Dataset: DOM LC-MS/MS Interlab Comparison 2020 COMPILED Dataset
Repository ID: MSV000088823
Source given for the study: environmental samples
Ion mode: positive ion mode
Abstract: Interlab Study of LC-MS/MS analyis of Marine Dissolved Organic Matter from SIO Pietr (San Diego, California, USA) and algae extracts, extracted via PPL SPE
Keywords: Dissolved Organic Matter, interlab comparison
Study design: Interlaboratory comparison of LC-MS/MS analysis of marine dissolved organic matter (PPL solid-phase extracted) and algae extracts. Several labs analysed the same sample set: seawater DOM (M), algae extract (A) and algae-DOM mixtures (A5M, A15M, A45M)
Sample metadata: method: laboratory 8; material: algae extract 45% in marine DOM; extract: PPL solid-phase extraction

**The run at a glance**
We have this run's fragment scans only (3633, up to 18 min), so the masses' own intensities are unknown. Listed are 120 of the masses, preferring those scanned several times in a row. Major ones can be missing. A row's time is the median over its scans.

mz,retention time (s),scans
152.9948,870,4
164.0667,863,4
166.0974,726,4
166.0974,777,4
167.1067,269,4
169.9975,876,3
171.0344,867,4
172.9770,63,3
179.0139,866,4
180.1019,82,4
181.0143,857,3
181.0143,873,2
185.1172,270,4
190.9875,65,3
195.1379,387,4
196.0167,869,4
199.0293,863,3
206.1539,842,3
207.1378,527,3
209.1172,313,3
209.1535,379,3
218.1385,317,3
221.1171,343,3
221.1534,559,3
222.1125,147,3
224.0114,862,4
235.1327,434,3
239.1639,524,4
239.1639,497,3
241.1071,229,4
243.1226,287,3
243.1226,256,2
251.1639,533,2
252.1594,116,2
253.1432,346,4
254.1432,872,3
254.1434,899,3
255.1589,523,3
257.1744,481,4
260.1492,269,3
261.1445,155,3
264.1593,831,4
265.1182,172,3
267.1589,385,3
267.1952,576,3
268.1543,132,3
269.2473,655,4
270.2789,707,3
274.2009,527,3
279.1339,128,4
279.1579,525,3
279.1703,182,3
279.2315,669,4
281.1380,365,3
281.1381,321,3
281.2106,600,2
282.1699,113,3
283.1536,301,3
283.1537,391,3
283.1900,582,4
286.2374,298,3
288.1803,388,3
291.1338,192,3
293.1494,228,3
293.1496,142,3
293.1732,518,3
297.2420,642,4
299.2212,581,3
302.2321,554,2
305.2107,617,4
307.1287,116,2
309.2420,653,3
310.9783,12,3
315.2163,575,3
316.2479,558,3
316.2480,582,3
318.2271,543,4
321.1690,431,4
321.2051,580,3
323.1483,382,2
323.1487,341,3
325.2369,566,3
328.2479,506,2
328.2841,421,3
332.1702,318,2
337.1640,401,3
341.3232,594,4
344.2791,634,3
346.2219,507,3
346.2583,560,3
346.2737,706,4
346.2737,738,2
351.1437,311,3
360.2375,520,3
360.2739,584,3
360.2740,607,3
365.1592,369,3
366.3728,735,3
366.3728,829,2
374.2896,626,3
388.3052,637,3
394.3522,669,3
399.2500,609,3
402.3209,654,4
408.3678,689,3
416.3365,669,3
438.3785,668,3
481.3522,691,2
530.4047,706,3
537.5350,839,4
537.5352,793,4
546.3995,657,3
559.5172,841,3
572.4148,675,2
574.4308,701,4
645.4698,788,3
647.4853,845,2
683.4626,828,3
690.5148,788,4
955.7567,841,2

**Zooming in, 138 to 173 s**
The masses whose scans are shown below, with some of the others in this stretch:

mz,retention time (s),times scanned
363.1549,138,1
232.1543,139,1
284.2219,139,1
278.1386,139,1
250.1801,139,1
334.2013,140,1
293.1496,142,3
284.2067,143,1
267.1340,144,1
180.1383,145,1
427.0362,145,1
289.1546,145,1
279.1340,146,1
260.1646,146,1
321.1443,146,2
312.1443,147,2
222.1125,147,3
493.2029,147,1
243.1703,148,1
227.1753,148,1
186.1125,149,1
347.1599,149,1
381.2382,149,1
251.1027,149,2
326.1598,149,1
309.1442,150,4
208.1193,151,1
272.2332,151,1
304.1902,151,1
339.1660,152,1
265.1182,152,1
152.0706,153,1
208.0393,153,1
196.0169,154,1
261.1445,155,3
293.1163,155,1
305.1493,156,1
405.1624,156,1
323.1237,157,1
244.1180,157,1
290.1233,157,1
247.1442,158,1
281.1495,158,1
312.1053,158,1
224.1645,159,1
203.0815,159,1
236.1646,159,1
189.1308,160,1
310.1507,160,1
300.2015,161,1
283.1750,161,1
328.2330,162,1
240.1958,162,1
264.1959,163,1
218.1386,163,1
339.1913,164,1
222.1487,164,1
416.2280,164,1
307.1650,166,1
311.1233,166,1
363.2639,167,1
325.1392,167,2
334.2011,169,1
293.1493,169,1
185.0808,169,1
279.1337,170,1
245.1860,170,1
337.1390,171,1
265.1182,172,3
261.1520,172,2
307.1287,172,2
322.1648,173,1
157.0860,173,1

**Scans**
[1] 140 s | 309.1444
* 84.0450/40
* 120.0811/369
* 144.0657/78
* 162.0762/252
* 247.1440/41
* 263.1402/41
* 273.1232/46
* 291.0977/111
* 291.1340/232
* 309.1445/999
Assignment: C15H21N2O5+; most likely C15H20N2O5 as [M+H]+. No structure assigned. Estimated probability 0.95. Class: Carboxylic acids and derivatives.
Peaks:
309.1445 = C15H21N2O5+ (precursor)
291.1340 = C15H19N2O4+
273.1232 = C15H17N2O3+
263.1402 = C14H19N2O3+
247.1440 = C14H19N2O2+
162.0762 = C6H12NO4+
144.0657 = C6H10NO3+
120.0811 = C8H10N+
84.0450 = C4H6NO+

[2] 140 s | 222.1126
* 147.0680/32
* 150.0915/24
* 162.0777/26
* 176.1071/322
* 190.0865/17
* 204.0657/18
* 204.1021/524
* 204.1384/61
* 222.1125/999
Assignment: C12H16NO3+; most likely C12H15NO3 as [M+H]+. No structure assigned. Estimated probability 0.91.
Peaks:
222.1125 = C12H16NO3+ (precursor)
204.1021 = C12H14NO2+
176.1071 = C11H14NO+
150.0915 = C9H12NO+

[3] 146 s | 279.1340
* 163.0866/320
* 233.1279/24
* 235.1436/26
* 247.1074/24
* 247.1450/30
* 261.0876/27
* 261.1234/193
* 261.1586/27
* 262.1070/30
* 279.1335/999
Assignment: Best ion formula, uncertain: C14H19N2O4+. Estimated probability 0.89.
Peaks:
279.1335 = C14H19N2O4+ (precursor)
262.1070 = C14H16NO4+
261.1234 = C14H17N2O3+
247.1074 = C13H15N2O3+
235.1436 = C13H19N2O2+
163.0866 = C9H11N2O+

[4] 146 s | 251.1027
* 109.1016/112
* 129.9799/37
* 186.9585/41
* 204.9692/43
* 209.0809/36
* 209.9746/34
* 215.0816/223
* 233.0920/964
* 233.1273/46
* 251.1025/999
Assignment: The ion is C12H15N2O4+. Estimated probability 0.94.
Peaks:
251.1025 = C12H15N2O4+ (precursor)
233.0920 = C12H13N2O3+
215.0816 = C12H11N2O2+
109.1016 = C8H13+

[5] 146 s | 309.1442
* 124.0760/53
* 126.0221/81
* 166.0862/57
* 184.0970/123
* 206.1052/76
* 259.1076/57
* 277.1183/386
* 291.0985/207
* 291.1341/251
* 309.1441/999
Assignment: The ion is C15H21N2O5+. Estimated probability 0.94.
Peaks:
309.1441 = C15H21N2O5+ (precursor)
291.1341 = C15H19N2O4+
277.1183 = C14H17N2O4+
259.1076 = C14H15N2O3+
206.1052 = C11H14N2O2+•
184.0970 = C9H14NO3+
166.0862 = C9H12NO2+
124.0760 = C7H10NO+

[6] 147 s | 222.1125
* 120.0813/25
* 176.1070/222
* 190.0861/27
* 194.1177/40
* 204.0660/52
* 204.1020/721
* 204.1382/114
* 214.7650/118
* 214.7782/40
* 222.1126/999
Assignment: C12H16NO3+; most likely C12H15NO3 as [M+H]+. No structure assigned. Estimated probability 0.90.
Peaks:
222.1126 = C12H16NO3+ (precursor)
204.1020 = C12H14NO2+
194.1177 = C11H16NO2+
176.1070 = C11H14NO+

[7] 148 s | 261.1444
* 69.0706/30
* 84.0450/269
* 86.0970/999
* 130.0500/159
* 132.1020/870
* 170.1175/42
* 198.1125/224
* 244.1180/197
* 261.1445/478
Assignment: C11H20N2O5, seen as [M+H]+. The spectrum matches gamma-Glutamylleucine, CC(C)CC(NC(=O)CCC(N)C(=O)O)C(=O)O (MSI level 2). Regioisomers cannot be ruled out by MS2. Belongs to Organic acids and derivatives / Carboxylic acids and derivatives.
Peaks:
261.1445 = C11H21N2O5+ (precursor)
244.1180 = C11H18NO5+
198.1125 = C10H16NO3+
170.1175 = C9H16NO2+
132.1020 = C6H14NO2+
130.0500 = C5H8NO3+
86.0970 = C5H12N+
84.0450 = C4H6NO+

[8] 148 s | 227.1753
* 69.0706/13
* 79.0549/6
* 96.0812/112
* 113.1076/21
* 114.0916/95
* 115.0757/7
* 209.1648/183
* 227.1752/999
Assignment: The ion is C12H23N2O2+. Estimated probability 0.99.
Peaks:
227.1752 = C12H23N2O2+ (precursor)
209.1648 = C12H21N2O+
114.0916 = C6H12NO+
113.1076 = C6H13N2+
96.0812 = C6H10N+
69.0706 = C5H9+

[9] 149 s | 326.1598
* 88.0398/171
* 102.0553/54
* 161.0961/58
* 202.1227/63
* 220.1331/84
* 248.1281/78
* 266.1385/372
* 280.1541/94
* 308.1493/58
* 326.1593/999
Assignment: Level 3: related to the [M+H]+ ion of 3-Pyrrolidineacetic acid, 2-carboxy-4-[(1Z,3E,5R)-5-carboxy-1-methyl-1,3-hexadien-1-yl]-, (2S,3S,4S)-, CC(=CC=CC(C)C(=O)O)C1CNC(C(=O)O)C1CC(=O)O, with +CH2 (+14.0157 Da). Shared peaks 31, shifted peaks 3. So [M+H]+ of C16H23NO6. Most simply one more CH2 (methylated form or homolog), position undetermined. The scaffold is a hypothesis.
Peaks:
326.1593 = C16H24NO6+ (precursor)
308.1493 = C16H22NO5+
280.1541 = C15H22NO4+
266.1385 = C14H20NO4+
248.1281 = C14H18NO3+
220.1331 = C13H18NO2+
202.1227 = C13H16NO+
161.0961 = C11H13O+
102.0553 = C4H8NO2+
88.0398 = C3H6NO2+

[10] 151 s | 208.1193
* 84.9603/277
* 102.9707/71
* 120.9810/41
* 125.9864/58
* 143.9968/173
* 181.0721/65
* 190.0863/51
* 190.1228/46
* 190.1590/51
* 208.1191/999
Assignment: Best ion formula, uncertain: C9H14N5O+. This spectrum alone may not be enough to confirm it.

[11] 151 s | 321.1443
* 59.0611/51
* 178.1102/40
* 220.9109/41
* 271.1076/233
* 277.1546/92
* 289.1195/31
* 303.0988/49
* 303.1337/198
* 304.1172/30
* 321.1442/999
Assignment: C16H21N2O5+; most likely C16H20N2O5 as [M+H]+. No structure assigned. Estimated probability 0.77.
Peaks:
321.1442 = C16H21N2O5+ (precursor)
303.1337 = C16H19N2O4+
289.1195 = C15H17N2O4+
277.1546 = C15H21N2O3+
271.1076 = C15H15N2O3+
178.1102 = C10H14N2O+•
59.0611 = C2H7N2+

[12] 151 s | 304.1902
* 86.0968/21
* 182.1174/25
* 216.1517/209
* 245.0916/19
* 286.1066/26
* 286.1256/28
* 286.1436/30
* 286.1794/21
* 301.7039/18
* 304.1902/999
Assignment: Best ion formula, uncertain: C18H26NO3+. Estimated probability 0.81.
Peaks:
304.1902 = C18H26NO3+ (precursor)
216.1517 = C15H20O+•
182.1174 = C10H16NO2+
86.0968 = C5H12N+

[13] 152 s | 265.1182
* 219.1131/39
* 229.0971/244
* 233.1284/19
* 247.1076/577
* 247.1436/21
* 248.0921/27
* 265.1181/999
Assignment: C13H17N2O4+; most likely C13H16N2O4 as [M+H]+. No structure assigned. Estimated probability 0.72.
Peaks:
265.1181 = C13H17N2O4+ (precursor)
248.0921 = C13H14NO4+
247.1076 = C13H15N2O3+
229.0971 = C13H13N2O2+
219.1131 = C12H15N2O2+

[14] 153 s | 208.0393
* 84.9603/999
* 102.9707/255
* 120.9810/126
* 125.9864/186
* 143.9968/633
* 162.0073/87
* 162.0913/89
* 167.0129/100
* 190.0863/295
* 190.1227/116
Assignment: Likely inorganic or metal-containing ion. Estimated probability 0.80.

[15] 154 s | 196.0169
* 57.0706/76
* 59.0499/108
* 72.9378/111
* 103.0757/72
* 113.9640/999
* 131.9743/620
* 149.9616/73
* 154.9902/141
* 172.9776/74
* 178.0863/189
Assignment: Likely iron adduct ion: FeC6H10N3O+. Estimated probability 0.89.

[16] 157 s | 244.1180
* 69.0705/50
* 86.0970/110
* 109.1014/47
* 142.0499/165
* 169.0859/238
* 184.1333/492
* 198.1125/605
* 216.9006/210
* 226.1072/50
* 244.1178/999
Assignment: Appears at about the same time as scan 7, and together they fit one molecule, C11H20N2O5, as [M+H]+ there and [M+H-NH3]+ here. So this ion is probably C11H18NO5+.
Peaks:
244.1178 = C11H18NO5+ (precursor)
226.1072 = C11H16NO4+
198.1125 = C10H16NO3+
169.0859 = C9H13O3+
142.0499 = C6H8NO3+
109.1014 = C8H13+
86.0970 = C5H12N+
69.0705 = C5H9+

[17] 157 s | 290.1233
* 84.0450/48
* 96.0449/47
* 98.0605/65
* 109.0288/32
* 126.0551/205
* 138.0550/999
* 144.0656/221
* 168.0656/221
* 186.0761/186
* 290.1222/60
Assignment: The ion is C12H20NO7+. Estimated probability 1.00. Class: Organooxygen compounds.
Peaks:
290.1222 = C12H20NO7+ (precursor)
186.0761 = C8H12NO4+
168.0656 = C8H10NO3+
144.0656 = C6H10NO3+
138.0550 = C7H8NO2+
126.0551 = C6H8NO2+
98.0605 = C5H8NO+
96.0449 = C5H6NO+
84.0450 = C4H6NO+

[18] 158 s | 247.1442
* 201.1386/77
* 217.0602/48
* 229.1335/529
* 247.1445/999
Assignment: The ion is C14H19N2O2+. Estimated probability 1.00.
Peaks:
247.1445 = C14H19N2O2+ (precursor)
229.1335 = C14H17N2O+
201.1386 = C13H17N2+

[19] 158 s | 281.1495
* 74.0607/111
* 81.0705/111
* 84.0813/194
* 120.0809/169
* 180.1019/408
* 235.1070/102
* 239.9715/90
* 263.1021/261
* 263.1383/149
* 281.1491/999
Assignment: C14H21N2O4+; most likely C14H20N2O4 as [M+H]+. No structure assigned. Estimated probability 0.95. Class: Carboxylic acids and derivatives.
Peaks:
281.1491 = C14H21N2O4+ (precursor)
180.1019 = C10H14NO2+
120.0809 = C8H10N+
84.0813 = C5H10N+
81.0705 = C6H9+
74.0607 = C3H8NO+
Structure candidates for C14H20N2O4 [M+H]+, most likely first:
COC(=O)C(Cc1ccccc1)NC(=O)C(N)C(C)O (in silico) (12%)
none of these (88%)

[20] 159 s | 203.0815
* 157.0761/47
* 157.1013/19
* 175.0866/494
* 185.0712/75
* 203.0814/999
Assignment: The ion is C11H11N2O2+. Estimated probability 1.00.
Peaks:
203.0814 = C11H11N2O2+ (precursor)
185.0712 = C11H9N2O+
175.0866 = C10H11N2O+
157.0761 = C10H9N2+

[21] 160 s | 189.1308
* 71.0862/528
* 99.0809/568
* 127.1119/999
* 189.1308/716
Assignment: C10H21OS+; most likely C10H21OS as [M]+. No structure assigned. Estimated probability 0.93.
Peaks:
189.1308 = C10H21OS+ (precursor)
127.1119 = C8H15O+
99.0809 = C6H11O+
71.0862 = C5H11+
Structure candidates for C10H21OS [M]+, most likely first:
CCCCCC(=O)CC[S+](C)C (in silico) (22%)
none of these (78%)

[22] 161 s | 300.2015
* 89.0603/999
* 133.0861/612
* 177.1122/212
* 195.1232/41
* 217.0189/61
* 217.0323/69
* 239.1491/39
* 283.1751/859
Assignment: [M+NH4]+ of C12H26O7: Hexaethylene glycol, OCCOCCOCCOCCOCCOCCO. Estimated probability 0.94. Class: Organooxygen compounds.
Peaks:
283.1751 = C12H27O7+
195.1232 = C8H19O5+ (*OCCOCCOCCOCCO)
133.0861 = C6H13O3+ (*CCOCCOCCO)
89.0603 = C4H9O2+ (*CCOCCO)
Structure candidates for C12H26O7 [M+NH4]+, most likely first:
Hexaethylene glycol, OCCOCCOCCOCCOCCOCCO (94%)
none of these (6%)

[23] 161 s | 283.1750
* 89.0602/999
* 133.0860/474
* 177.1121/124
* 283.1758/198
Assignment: Appears at about the same time as scan 22, and the two masses fit one molecule, C12H26O7, as [M+NH4]+ there and [M+H]+ here. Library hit: Hexaethylene glycol; C12H26O7; [M+H]+; OCCOCCOCCOCCOCCOCCO.
Peaks:
283.1758 = C12H27O7+ (precursor)
177.1121 = C8H17O4+ (*CCOCCOCCOCCO)
133.0860 = C6H13O3+ (*CCOCCOCCO)
89.0602 = C4H9O2+ (*CCOCCO)

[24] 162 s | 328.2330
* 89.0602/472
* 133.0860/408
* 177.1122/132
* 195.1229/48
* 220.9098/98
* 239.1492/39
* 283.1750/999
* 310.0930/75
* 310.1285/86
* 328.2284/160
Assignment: C14H34NO7+; most likely C14H30O7 as [M+NH4]+. No structure assigned. Estimated probability 0.94. Class: Organooxygen compounds.
Peaks:
283.1750 = C12H27O7+
195.1229 = C8H19O5+
177.1122 = C8H17O4+
133.0860 = C6H13O3+
89.0602 = C4H9O2+

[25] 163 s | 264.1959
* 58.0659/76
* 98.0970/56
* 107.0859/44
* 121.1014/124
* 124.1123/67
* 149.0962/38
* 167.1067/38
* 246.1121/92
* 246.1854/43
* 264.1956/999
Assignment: The ion is C16H26NO2+. Estimated probability 0.91.
Peaks:
264.1956 = C16H26NO2+ (precursor)
246.1854 = C16H24NO+
167.1067 = C10H15O2+
149.0962 = C10H13O+
124.1123 = C8H14N+
121.1014 = C9H13+
107.0859 = C8H11+
98.0970 = C6H12N+
58.0659 = C3H8N+

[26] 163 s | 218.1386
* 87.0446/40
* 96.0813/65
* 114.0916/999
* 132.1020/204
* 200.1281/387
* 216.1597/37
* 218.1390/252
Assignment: The ion is C10H20NO4+. Estimated probability 1.00.
Peaks:
218.1390 = C10H20NO4+ (precursor)
200.1281 = C10H18NO3+
132.1020 = C6H14NO2+
114.0916 = C6H12NO+
96.0813 = C6H10N+
87.0446 = C4H7O2+

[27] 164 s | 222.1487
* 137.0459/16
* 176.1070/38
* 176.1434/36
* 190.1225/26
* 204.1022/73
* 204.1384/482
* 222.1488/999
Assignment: The ion is C13H20NO2+. Estimated probability 0.99.
Peaks:
222.1488 = C13H20NO2+ (precursor)
204.1384 = C13H18NO+
190.1225 = C12H16NO+
176.1434 = C12H18N+
176.1070 = C11H14NO+

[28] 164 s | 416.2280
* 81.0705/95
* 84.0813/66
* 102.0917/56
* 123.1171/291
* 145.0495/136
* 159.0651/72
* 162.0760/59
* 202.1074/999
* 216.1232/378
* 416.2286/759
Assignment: C20H34NO8+; most likely C20H33NO8 as [M+H]+. No structure assigned. Estimated probability 0.93.
Peaks:
416.2286 = C20H34NO8+ (precursor)
216.1232 = C10H18NO4+
202.1074 = C9H16NO4+
162.0760 = C6H12NO4+
159.0651 = C7H11O4+
145.0495 = C6H9O4+
123.1171 = C9H15+
102.0917 = C5H12NO+
84.0813 = C5H10N+
81.0705 = C6H9+
Structure candidates for C20H33NO8 [M+H]+, most likely first:
COC(=O)CCC(=O)OC1CC(C)(C)N(CCOC(=O)CCC(=O)O)C(C)(C)C1 (in silico) (21%)
none of these (79%)

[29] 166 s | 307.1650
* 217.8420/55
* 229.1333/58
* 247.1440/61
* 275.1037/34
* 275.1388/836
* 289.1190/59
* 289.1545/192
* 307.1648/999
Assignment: C16H23N2O4+; most likely C16H22N2O4 as [M+H]+. No structure assigned. Estimated probability 0.75.
Peaks:
307.1648 = C16H23N2O4+ (precursor)
289.1545 = C16H21N2O3+
275.1388 = C15H19N2O3+
247.1440 = C14H19N2O2+
229.1333 = C14H17N2O+

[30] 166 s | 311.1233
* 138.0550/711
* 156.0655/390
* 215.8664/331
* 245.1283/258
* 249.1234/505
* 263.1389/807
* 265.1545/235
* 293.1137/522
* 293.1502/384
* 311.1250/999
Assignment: The ion is C14H19N2O6+. Estimated probability 0.96.
Peaks:
311.1250 = C14H19N2O6+ (precursor)
293.1137 = C14H17N2O5+
249.1234 = C13H17N2O3+
156.0655 = C7H10NO3+
138.0550 = C7H8NO2+

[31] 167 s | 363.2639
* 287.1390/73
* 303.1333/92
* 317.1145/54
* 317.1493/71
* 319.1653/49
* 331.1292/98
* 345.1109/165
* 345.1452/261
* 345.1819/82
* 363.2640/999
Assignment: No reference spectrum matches. No confident formula.

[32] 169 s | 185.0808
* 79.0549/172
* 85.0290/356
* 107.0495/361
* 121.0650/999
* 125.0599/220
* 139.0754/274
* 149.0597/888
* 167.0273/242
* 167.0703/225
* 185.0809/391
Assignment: The ion is C9H13O4+. Estimated probability 1.00.
Peaks:
185.0809 = C9H13O4+ (precursor)
167.0703 = C9H11O3+
149.0597 = C9H9O2+
139.0754 = C8H11O2+
125.0599 = C7H9O2+
121.0650 = C8H9O+
107.0495 = C7H7O+
85.0290 = C4H5O2+
79.0549 = C6H7+

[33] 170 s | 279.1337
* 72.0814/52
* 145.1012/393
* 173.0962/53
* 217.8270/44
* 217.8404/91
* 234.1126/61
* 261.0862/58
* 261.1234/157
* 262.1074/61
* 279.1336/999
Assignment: Best ion formula, uncertain: C14H19N2O4+. Estimated probability 0.79.
Peaks:
279.1336 = C14H19N2O4+ (precursor)
262.1074 = C14H16NO4+
261.1234 = C14H17N2O3+
234.1126 = C13H16NO3+
173.0962 = C12H13O+
145.1012 = C11H13+
72.0814 = C4H10N+

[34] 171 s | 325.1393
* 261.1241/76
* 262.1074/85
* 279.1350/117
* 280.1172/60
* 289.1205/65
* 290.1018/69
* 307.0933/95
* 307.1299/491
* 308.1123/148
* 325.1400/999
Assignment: C15H21N2O6+; most likely C15H20N2O6 as [M+H]+. No structure assigned. Estimated probability 0.77.
Peaks:
325.1400 = C15H21N2O6+ (precursor)
308.1123 = C15H18NO6+
307.1299 = C15H19N2O5+
290.1018 = C15H16NO5+
279.1350 = C14H19N2O4+
262.1074 = C14H16NO4+
261.1241 = C14H17N2O3+

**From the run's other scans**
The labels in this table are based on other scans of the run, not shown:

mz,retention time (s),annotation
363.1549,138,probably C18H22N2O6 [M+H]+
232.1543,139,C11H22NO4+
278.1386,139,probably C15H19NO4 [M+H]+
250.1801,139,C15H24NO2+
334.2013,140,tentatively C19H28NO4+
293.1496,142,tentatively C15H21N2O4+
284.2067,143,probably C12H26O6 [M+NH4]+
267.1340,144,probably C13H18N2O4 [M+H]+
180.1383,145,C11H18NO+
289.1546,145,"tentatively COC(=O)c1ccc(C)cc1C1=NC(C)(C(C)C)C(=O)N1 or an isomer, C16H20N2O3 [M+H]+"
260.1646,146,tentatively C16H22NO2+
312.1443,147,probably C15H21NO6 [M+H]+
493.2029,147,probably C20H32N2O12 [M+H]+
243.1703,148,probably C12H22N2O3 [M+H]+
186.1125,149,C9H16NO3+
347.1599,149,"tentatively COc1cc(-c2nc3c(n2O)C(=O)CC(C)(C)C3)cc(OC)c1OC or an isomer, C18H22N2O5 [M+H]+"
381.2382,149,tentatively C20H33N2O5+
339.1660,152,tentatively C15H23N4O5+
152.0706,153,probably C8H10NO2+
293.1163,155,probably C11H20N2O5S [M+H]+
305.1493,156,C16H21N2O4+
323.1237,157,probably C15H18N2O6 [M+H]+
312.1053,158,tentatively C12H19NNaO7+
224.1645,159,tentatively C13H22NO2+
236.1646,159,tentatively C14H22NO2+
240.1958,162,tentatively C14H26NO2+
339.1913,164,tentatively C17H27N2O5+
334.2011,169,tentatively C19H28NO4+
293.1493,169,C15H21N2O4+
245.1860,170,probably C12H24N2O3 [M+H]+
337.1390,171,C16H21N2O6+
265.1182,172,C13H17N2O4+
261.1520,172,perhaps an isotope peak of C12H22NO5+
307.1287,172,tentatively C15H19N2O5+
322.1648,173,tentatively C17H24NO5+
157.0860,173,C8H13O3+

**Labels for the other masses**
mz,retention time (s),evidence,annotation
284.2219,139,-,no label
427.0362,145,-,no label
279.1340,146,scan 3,tentatively C14H19N2O4+
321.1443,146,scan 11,probably C16H20N2O5 [M+H]+
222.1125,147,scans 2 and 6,probably C12H15NO3 [M+H]+
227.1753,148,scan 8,C12H23N2O2+
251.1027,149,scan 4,C12H15N2O4+
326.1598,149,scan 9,probably C16H23NO6 [M+H]+
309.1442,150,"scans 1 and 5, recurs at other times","probably C15H20N2O5 [M+H]+ (perhaps background, or a peak's tail)"
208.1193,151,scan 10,tentatively C9H14N5O+
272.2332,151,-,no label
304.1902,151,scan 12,tentatively C18H26NO3+
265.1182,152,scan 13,probably C13H16N2O4 [M+H]+
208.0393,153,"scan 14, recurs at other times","probably an inorganic or metal-containing ion (perhaps background, or a peak's tail)"
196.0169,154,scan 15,probably an iron adduct ion
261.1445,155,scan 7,"putatively gamma-Glutamylleucine or an isomer, C11H20N2O5 [M+H]+"
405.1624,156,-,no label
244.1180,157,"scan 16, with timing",probably [M+H-NH3]+ of the molecule that gives 261.1445 (putatively gamma-Glutamylleucine or an isomer)
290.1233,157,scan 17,C12H20NO7+
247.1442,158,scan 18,C14H19N2O2+
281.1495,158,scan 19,probably C14H20N2O4 [M+H]+
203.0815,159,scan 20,C11H11N2O2+
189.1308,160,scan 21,probably C10H21OS [M]+
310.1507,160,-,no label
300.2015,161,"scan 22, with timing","probably [M+NH4]+ of the molecule that gives 283.1750 (putatively Hexaethylene glycol), usually a lab contaminant"
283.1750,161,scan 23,"putatively Hexaethylene glycol, C12H26O7 [M+H]+, usually a lab contaminant"
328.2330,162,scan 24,probably C14H30O7 [M+NH4]+
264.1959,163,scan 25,C16H26NO2+
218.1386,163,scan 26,C10H20NO4+
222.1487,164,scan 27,C13H20NO2+
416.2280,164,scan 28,probably C20H33NO8 [M+H]+
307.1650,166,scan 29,probably C16H22N2O4 [M+H]+
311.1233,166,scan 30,C14H19N2O6+
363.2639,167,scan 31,no label
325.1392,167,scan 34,probably C15H20N2O6 [M+H]+
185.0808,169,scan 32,C9H13O4+
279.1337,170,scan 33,tentatively C14H19N2O4+

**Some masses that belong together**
- At 155 s, 2 masses probably come from one molecule, putatively gamma-Glutamylleucine or an isomer (C11H20N2O5): 261.1445 [M+H]+ and 244.1180 [M+H-NH3]+.
- At 161 s, 2 masses probably come from one molecule, putatively Hexaethylene glycol (C12H26O7), usually a lab contaminant: 283.1750 [M+H]+ and 300.2015 [M+NH4]+.